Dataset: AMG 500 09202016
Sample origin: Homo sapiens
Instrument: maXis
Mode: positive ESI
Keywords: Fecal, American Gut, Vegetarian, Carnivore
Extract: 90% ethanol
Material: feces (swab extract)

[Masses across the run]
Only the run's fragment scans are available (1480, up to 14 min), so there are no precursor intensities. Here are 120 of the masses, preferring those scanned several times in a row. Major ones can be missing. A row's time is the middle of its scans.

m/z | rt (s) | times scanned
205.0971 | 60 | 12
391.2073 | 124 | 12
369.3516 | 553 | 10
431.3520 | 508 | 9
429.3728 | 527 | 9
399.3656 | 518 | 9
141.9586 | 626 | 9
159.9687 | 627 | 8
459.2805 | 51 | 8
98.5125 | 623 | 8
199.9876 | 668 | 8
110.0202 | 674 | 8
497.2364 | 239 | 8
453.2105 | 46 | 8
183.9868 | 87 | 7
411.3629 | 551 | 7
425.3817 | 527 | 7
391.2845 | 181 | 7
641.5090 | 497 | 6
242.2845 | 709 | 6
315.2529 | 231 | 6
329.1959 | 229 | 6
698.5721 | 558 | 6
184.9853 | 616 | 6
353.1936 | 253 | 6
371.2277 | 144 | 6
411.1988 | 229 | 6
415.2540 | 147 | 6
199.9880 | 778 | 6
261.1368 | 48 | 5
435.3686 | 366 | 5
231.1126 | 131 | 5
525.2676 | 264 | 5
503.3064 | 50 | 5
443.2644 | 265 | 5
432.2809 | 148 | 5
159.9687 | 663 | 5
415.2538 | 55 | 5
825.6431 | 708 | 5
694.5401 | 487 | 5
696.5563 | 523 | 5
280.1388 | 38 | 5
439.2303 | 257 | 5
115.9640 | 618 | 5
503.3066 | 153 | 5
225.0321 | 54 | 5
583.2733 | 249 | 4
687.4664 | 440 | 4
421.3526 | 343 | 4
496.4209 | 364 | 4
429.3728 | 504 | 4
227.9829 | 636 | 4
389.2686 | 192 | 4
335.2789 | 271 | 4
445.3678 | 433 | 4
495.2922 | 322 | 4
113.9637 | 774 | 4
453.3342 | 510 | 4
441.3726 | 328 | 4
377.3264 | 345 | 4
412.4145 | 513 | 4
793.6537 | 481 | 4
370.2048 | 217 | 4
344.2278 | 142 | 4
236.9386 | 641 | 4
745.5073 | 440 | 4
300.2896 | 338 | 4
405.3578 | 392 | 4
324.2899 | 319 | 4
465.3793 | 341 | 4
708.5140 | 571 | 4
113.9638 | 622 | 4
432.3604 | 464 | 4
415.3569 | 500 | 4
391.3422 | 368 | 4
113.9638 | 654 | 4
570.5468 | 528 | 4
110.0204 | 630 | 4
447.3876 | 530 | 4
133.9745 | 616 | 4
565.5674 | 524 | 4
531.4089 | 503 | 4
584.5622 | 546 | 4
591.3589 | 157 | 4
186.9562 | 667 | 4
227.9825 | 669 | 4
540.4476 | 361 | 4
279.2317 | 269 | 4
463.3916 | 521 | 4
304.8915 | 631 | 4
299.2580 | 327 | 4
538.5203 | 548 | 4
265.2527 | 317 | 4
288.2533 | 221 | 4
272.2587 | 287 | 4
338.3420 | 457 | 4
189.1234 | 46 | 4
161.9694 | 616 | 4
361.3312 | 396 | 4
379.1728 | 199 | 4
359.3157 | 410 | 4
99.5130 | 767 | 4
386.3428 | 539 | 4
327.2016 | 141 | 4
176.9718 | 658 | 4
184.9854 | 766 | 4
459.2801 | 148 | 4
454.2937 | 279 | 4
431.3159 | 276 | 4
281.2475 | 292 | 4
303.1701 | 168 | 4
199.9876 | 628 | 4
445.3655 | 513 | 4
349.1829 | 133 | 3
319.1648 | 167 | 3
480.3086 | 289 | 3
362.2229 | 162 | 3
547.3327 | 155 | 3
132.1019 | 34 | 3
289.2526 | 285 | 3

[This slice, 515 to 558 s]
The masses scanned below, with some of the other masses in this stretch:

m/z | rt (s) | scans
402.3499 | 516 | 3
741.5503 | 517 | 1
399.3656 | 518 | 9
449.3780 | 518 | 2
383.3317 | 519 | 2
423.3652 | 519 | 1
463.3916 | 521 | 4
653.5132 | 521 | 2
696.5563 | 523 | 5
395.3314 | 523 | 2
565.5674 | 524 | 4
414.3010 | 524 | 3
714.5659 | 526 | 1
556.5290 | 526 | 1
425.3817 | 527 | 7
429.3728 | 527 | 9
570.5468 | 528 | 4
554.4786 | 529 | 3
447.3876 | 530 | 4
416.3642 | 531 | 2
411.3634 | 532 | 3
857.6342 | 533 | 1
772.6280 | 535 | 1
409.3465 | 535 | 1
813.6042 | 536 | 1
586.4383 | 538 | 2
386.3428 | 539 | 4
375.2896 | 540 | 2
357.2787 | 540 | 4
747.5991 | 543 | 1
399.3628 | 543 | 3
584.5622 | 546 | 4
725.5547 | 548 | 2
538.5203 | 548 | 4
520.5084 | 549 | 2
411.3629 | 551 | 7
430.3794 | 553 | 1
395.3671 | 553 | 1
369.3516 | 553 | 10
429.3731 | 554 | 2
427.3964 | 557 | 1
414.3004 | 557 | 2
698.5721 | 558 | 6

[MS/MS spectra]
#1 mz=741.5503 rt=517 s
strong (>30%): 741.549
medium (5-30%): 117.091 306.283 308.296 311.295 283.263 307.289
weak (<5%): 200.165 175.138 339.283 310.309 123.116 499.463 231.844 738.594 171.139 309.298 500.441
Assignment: Small ions: 123.116 C9H15+, 117.091 C6H13O2+.

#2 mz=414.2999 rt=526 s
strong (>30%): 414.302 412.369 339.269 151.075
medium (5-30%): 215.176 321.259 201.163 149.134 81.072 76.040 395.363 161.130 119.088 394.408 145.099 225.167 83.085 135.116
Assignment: Composition C26H40NO3+; not identified further. Possibly formed in the source.

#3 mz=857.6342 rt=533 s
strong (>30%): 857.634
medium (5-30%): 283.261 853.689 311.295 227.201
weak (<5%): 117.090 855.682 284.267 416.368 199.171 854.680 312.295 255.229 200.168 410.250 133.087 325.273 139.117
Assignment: Unassigned.

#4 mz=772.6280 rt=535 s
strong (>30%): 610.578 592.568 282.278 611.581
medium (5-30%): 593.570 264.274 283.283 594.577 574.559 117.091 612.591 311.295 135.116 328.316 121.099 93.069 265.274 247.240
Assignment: C44H86NO9+; most likely C44H85NO9 as [M+H]+. No structure assigned.

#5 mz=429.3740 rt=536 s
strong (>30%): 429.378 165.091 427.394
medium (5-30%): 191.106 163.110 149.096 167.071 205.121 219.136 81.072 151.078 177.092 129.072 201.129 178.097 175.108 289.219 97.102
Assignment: Small ions: 165.091 C10H13O2+, 149.096 C10H13O+, 97.102 C7H13+.

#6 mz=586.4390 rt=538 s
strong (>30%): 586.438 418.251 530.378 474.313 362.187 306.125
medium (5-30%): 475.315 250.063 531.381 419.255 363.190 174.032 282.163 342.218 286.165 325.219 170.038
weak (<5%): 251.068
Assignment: C36H61NO3P+; most likely C36H60NO3P as [M+H]+. No structure assigned. Likely class: Benzene and substituted derivatives.
Peak formulas, by exact mass:
  m/z 586.438 C36H61NO3P+ precursor
  m/z 530.378 C32H53NO3P+ loss of C4H8
  m/z 474.313 C28H45NO3P+
  m/z 418.251 C24H37NO3P+
  m/z 306.125 C16H21NO3P+
  m/z 250.063 C12H13NO3P+
  m/z 174.032 C6H9NO3P+
Chance of each structure for C36H60NO3P [M+H]+:
  CCCCN(CCCC)P(=O)(Oc1ccc(C(C)(C)C)cc1C(C)(C)C)Oc1ccc(C(C)(C)C)cc1C(C)(C)C (in silico), p=11%
  CC(C)(C)c1cc(C(C)(C)C)c(OP(N)(=O)Oc2c(C(C)(C)C)cc(C(C)(C)C)cc2C(C)(C)C)c(C(C)(C)C)c1 (in silico), p=3%
  other, p=86%

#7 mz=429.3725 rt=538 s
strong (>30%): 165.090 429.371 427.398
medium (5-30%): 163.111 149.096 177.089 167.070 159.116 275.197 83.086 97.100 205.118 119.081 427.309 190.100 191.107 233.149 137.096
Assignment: Composition C29H49O2+; not identified further.

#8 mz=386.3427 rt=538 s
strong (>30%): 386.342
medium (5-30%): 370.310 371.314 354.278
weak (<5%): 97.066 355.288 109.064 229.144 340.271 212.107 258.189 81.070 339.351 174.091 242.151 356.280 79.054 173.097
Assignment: Small ions: 174.091 C11H12NO+, 81.070 C6H9+.

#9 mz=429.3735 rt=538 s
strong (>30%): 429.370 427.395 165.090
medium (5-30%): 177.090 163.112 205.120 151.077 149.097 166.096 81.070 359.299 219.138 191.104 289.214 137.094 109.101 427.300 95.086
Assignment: Small ions: 163.112 C11H15O+, 149.097 C10H13O+, 109.101 C8H13+, 95.086 C7H11+, 81.070 C6H9+.

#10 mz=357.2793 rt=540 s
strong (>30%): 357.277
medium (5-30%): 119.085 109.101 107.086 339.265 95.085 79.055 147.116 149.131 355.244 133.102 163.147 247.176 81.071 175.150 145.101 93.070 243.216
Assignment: Composition C24H37O2+; not identified further.

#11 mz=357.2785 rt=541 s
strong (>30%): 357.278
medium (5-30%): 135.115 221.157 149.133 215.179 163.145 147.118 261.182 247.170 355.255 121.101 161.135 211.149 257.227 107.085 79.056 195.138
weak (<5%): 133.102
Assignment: Composition C24H37O2+; not identified further.

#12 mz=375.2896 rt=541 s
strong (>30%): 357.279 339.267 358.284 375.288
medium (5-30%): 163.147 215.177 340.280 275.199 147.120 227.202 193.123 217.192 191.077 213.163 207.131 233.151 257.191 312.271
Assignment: Composition C24H39O3+; not identified further.

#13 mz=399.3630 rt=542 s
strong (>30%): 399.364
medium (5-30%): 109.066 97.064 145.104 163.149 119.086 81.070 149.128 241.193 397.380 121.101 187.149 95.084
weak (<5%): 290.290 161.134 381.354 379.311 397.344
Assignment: Ion formula probably C28H47O+.

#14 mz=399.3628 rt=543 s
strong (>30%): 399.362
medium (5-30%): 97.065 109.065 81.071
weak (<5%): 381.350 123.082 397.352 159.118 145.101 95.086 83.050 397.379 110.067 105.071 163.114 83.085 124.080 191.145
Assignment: [M+H]+ of C28H46O; best candidate, uncertain: campest-4-en-3-one, CC(C)C(C)CCC(C)C1CCC2C3CCC4=CC(=O)CCC4(C)C3CCC12C. Likely class: Steroids and steroid derivatives.
Peak formulas, by exact mass:
  m/z 399.362 C28H47O+ precursor
  m/z 145.101 C11H13+
  m/z 109.065 C7H9O+
  m/z 105.071 C8H9+
  m/z 97.065 C6H9O+
  m/z 95.086 C7H11+
  m/z 83.085 C6H11+
  m/z 83.050 C5H7O+
  m/z 81.071 C6H9+
Chance of each structure for C28H46O [M+H]+:
  campest-4-en-3-one, CC(C)C(C)CCC(C)C1CCC2C3CCC4=CC(=O)CCC4(C)C3CCC12C, p=66%
  CCC(C)CCCC(C)C1CCC2C3CCC4=CC(=O)CCC4(C)C3CCC12C, p=3%
  other, p=31%

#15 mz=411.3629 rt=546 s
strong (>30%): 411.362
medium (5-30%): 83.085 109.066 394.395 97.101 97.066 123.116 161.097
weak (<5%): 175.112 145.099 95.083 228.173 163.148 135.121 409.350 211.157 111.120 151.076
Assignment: Ion formula probably C29H47O+. This scan alone may not settle the call.
Peak formulas, by exact mass:
  m/z 411.362 C29H47O+ precursor
  m/z 175.112 C12H15O+
  m/z 163.148 C12H19+
  m/z 161.097 C11H13O+
  m/z 109.066 C7H9O+
  m/z 97.101 C7H13+
  m/z 97.066 C6H9O+
  m/z 83.085 C6H11+

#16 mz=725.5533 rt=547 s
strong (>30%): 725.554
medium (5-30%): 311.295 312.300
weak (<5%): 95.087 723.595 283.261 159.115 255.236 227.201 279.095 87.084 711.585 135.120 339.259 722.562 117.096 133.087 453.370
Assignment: Small ions: 133.087 C6H13O3+.

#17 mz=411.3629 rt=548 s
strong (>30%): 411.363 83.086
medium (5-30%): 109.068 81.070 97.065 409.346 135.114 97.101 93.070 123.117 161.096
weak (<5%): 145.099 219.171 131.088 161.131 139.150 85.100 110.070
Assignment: Ion formula probably C29H47O+.
Peak formulas, by exact mass:
  m/z 411.363 C29H47O+ precursor
  m/z 161.096 C11H13O+
  m/z 123.117 C9H15+
  m/z 97.101 C7H13+
  m/z 97.065 C6H9O+
  m/z 93.070 C7H9+
  m/z 83.086 C6H11+
  m/z 81.070 C6H9+
Chance of each structure for C29H46O [M+H]+:
  CC(=CCC(C)C1CC1C)C1CCC2C3CC=C4CC(O)CCC4(C)C3CCC12C, p=5%
  Stigmasta-4,22-dien-3-one, CCC(C=CC(C)C1CCC2C3CCC4=CC(=O)CCC4(C)C3CCC12C)C(C)C, p=4%
  CC(C)=C(C)CCC(C)C1CCC2C3C(C)CC4=CC(=O)CCC4(C)C3CCC12C, p=4%
  other, p=87%

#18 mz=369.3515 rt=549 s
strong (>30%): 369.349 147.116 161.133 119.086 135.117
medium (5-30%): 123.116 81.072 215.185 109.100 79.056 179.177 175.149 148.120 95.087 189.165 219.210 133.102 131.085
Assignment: Small ions: 161.133 C12H17+, 135.117 C10H15+, 123.116 C9H15+, 119.086 C9H11+.

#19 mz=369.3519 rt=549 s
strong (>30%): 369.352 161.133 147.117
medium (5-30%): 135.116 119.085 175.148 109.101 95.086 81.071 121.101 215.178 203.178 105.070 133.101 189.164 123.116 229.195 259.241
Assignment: C27H45+; most likely C27H48O2 as [M+H-2H2O]+. No structure assigned.
Peak formulas, by exact mass:
  m/z 369.352 C27H45+ precursor
  m/z 229.195 C17H25+
  m/z 189.164 C14H21+
  m/z 175.148 C13H19+
  m/z 161.133 C12H17+
  m/z 147.117 C11H15+
  m/z 135.116 C10H15+
  m/z 133.101 C10H13+
  m/z 121.101 C9H13+
  m/z 119.085 C9H11+
  m/z 109.101 C8H13+
  m/z 105.070 C8H9+
  m/z 95.086 C7H11+
Chance of each structure for C27H48O2 [M+H-2H2O]+:
  5-beta-cholestan-3-beta,6-beta-diol, CC(C)CCCC(C)C1CCC2C3CC(O)C4CC(O)CCC4(C)C3CCC12C, p=13%
  CC(C)CCCC(C)C1CCC2C3CCC4CC(O)CC(O)C4(C)C3CCC12C, p=6%
  5beta-cholestane-3alpha,7alpha-diol, CC(C)CCCC(C)C1CCC2C3C(O)CC4CC(O)CCC4(C)C3CCC12C, p=5%
  5alpha-Hydroxycholesterol, CC(C)CCCC(C)C1CCC2C3CCC4(O)CC(O)CCC4(C)C3CCC12C, p=5%
  other, p=71%

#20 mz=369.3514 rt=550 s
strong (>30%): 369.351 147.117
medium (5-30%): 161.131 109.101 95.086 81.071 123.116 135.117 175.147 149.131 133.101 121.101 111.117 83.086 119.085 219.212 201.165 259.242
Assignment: [M+H-2H2O]+ of C27H48O2; a weak lead is 5-beta-cholestan-3-beta,6-beta-diol, CC(C)CCCC(C)C1CCC2C3CC(O)C4CC(O)CCC4(C)C3CCC12C or something close to it. Likely class: Steroids and steroid derivatives.
Peak formulas, by exact mass:
  m/z 369.351 C27H45+ precursor
  m/z 259.242 C19H31+
  m/z 219.212 C16H27+
  m/z 201.165 C15H21+
  m/z 175.147 C13H19+
  m/z 147.117 C11H15+
  m/z 135.117 C10H15+
  m/z 133.101 C10H13+
  m/z 121.101 C9H13+
  m/z 119.085 C9H11+
  m/z 111.117 C8H15+
  m/z 109.101 C8H13+
  m/z 95.086 C7H11+
  m/z 83.086 C6H11+
  m/z 81.071 C6H9+

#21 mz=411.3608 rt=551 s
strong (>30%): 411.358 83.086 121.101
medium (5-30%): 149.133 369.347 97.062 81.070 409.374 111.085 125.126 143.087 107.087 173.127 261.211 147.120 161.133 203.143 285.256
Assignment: Small ions: 161.133 C12H17+, 149.133 C11H17+, 83.086 C6H11+, 81.070 C6H9+.

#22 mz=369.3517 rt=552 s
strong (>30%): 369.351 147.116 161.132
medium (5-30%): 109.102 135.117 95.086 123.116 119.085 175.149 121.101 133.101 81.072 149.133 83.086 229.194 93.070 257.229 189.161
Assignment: Composition C27H45+; not identified further. Likely class: Steroids and steroid derivatives.
Peak formulas, by exact mass:
  m/z 369.351 C27H45+ precursor
  m/z 175.149 C13H19+
  m/z 149.133 C11H17+
  m/z 135.117 C10H15+
  m/z 133.101 C10H13+
  m/z 123.116 C9H15+
  m/z 121.101 C9H13+
  m/z 119.085 C9H11+
  m/z 109.102 C8H13+
  m/z 95.086 C7H11+
  m/z 93.070 C7H9+
  m/z 83.086 C6H11+

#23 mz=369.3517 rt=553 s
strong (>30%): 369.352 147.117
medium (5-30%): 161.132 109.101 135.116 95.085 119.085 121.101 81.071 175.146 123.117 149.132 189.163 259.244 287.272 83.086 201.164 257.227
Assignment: [M+H-H2O]+ of C27H46O; best candidate, uncertain: Cholesterol, CC(C)CCCC(C)C1CCC2C3CC=C4CC(O)CCC4(C)C3CCC12C. Likely class: Steroids and steroid derivatives.
Peak formulas, by exact mass:
  m/z 369.352 C27H45+ precursor
  m/z 257.227 C19H29+
  m/z 201.164 C15H21+
  m/z 189.163 C14H21+
  m/z 161.132 C12H17+
  m/z 147.117 C11H15+
  m/z 135.116 C10H15+
  m/z 123.117 C9H15+
  m/z 121.101 C9H13+
  m/z 119.085 C9H11+
  m/z 109.101 C8H13+
  m/z 95.085 C7H11+
  m/z 83.086 C6H11+
  m/z 81.071 C6H9+
Chance of each structure for C27H46O [M+H-H2O]+:
  Cholesterol, CC(C)CCCC(C)C1CCC2C3CC=C4CC(O)CCC4(C)C3CCC12C, p=60%
  other, p=40%

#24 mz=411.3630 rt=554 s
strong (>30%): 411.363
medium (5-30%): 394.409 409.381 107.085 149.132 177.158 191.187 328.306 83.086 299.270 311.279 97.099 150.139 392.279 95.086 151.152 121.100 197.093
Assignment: Ion formula probably C29H47O+. This scan alone may not settle the call.

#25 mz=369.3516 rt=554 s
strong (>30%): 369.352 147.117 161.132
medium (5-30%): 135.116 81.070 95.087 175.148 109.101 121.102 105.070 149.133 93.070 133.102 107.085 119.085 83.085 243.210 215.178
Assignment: [M+H-2H2O]+ of C27H48O2; a weak lead is 5-beta-cholestan-3-beta,6-beta-diol, CC(C)CCCC(C)C1CCC2C3CC(O)C4CC(O)CCC4(C)C3CCC12C or something close to it. Likely class: Steroids and steroid derivatives.
Peak formulas, by exact mass:
  m/z 369.352 C27H45+ precursor
  m/z 243.210 C18H27+
  m/z 175.148 C13H19+
  m/z 161.132 C12H17+
  m/z 149.133 C11H17+
  m/z 147.117 C11H15+
  m/z 133.102 C10H13+
  m/z 121.102 C9H13+
  m/z 119.085 C9H11+
  m/z 109.101 C8H13+
  m/z 107.085 C8H11+
  m/z 105.070 C8H9+
  m/z 93.070 C7H9+
  m/z 83.085 C6H11+
  m/z 81.070 C6H9+

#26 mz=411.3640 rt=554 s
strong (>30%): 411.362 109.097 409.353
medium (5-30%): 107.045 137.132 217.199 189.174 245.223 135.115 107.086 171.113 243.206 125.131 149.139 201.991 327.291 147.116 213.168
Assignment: Small ions: 171.113 C8H15N2O2+, 137.132 C10H17+, 107.086 C8H11+.

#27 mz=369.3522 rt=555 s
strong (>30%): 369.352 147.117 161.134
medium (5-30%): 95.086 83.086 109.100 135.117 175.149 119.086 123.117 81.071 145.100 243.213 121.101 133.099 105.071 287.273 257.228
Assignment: [M+H-2H2O]+ of C27H48O2; a weak lead is 5-beta-cholestan-3-beta,6-beta-diol, CC(C)CCCC(C)C1CCC2C3CC(O)C4CC(O)CCC4(C)C3CCC12C or something close to it. Likely class: Steroids and steroid derivatives.
Peak formulas, by exact mass:
  m/z 369.352 C27H45+ precursor
  m/z 287.273 C21H35+ loss of C6H10
  m/z 175.149 C13H19+
  m/z 147.117 C11H15+
  m/z 135.117 C10H15+
  m/z 123.117 C9H15+
  m/z 121.101 C9H13+
  m/z 119.086 C9H11+
  m/z 105.071 C8H9+
  m/z 95.086 C7H11+
  m/z 83.086 C6H11+
  m/z 81.071 C6H9+

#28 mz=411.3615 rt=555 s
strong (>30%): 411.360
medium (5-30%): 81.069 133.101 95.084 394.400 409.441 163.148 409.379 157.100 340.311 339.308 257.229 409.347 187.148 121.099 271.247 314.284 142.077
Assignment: Small ions: 133.101 C10H13+.

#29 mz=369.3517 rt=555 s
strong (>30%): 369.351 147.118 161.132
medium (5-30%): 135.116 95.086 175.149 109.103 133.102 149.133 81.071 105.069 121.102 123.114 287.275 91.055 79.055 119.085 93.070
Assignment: Composition C27H45+; not identified further. Likely class: Steroids and steroid derivatives.
Peak formulas, by exact mass:
  m/z 369.351 C27H45+ precursor
  m/z 175.149 C13H19+
  m/z 161.132 C12H17+
  m/z 149.133 C11H17+
  m/z 147.118 C11H15+
  m/z 135.116 C10H15+
  m/z 133.102 C10H13+
  m/z 121.102 C9H13+
  m/z 119.085 C9H11+
  m/z 95.086 C7H11+
  m/z 93.070 C7H9+
  m/z 91.055 C7H7+
  m/z 81.071 C6H9+
  m/z 79.055 C6H7+
Chance of each structure:
  Cholestan-3-One, CC(C)CCCC(C)C1CCC2C3CCC4CC(=O)CCC4(C)C3CCC12C as [M+H-H2O]+, p=14%
  5-beta-cholestan-3-beta,6-beta-diol, CC(C)CCCC(C)C1CCC2C3CC(O)C4CC(O)CCC4(C)C3CCC12C as [M+H-2H2O]+, p=5%
  CC(C)CCCC(C)C1CCC2C3CCC4CC(O)CC(O)C4(C)C3CCC12C as [M+H-2H2O]+, p=5%
  5alpha-Hydroxycholesterol, CC(C)CCCC(C)C1CCC2C3CCC4(O)CC(O)CCC4(C)C3CCC12C as [M+H-2H2O]+, p=3%
  5beta-cholestane-3alpha,7alpha-diol, CC(C)CCCC(C)C1CCC2C3C(O)CC4CC(O)CCC4(C)C3CCC12C as [M+H-2H2O]+, p=3%
  other, p=70%

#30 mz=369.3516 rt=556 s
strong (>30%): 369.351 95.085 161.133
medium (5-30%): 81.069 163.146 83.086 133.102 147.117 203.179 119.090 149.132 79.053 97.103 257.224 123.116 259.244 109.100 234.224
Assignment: Composition C27H45+; not identified further.

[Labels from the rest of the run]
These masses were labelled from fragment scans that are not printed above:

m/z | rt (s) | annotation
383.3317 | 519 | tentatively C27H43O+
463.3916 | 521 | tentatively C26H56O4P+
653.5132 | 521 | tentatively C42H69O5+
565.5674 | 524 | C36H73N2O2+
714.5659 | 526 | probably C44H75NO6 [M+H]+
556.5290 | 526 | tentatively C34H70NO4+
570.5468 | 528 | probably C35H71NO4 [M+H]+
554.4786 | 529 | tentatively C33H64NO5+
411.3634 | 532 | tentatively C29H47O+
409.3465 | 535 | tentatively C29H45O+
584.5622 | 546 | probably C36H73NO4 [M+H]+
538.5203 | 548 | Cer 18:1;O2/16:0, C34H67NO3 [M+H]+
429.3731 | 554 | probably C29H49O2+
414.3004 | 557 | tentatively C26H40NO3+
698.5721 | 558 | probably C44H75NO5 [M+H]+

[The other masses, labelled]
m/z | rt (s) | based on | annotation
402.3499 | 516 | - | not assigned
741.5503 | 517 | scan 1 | not assigned
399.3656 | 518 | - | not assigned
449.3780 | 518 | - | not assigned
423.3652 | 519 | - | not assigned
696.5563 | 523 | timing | probably [M+H-H2O]+ of the molecule that gives 714.5659 (C44H75NO6)
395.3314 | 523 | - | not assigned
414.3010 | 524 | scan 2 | probably C26H40NO3+
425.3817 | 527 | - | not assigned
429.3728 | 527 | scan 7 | probably C29H49O2+
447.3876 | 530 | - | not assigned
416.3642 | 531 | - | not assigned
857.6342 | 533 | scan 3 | not assigned
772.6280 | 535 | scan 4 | probably C44H85NO9 [M+H]+
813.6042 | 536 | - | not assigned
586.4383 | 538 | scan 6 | probably C36H60NO3P [M+H]+
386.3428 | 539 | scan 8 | not assigned
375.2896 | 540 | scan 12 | probably C24H39O3+
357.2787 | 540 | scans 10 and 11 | probably C24H37O2+
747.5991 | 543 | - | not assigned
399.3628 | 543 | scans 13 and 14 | tentatively campest-4-en-3-one, C28H46O [M+H]+
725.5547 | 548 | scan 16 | not assigned
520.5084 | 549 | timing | probably [M+H-H2O]+ of the molecule that gives 538.5203 (Cer 18:1;O2/16:0)
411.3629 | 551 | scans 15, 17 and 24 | tentatively C29H47O+
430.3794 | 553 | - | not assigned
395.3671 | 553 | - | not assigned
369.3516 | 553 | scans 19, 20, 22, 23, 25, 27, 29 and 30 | tentatively 5-beta-cholestan-3-beta,6-beta-diol or an isomer, C27H48O2 [M+H-2H2O]+
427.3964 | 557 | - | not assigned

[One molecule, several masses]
- At 526 s, 2 masses probably come from one molecule, C44H75NO6: 714.5659 [M+H]+ and 696.5563 [M+H-H2O]+.
- At 548 s, 2 masses probably come from one molecule, Cer 18:1;O2/16:0 (C34H67NO3): 538.5203 [M+H]+ and 520.5084 [M+H-H2O]+.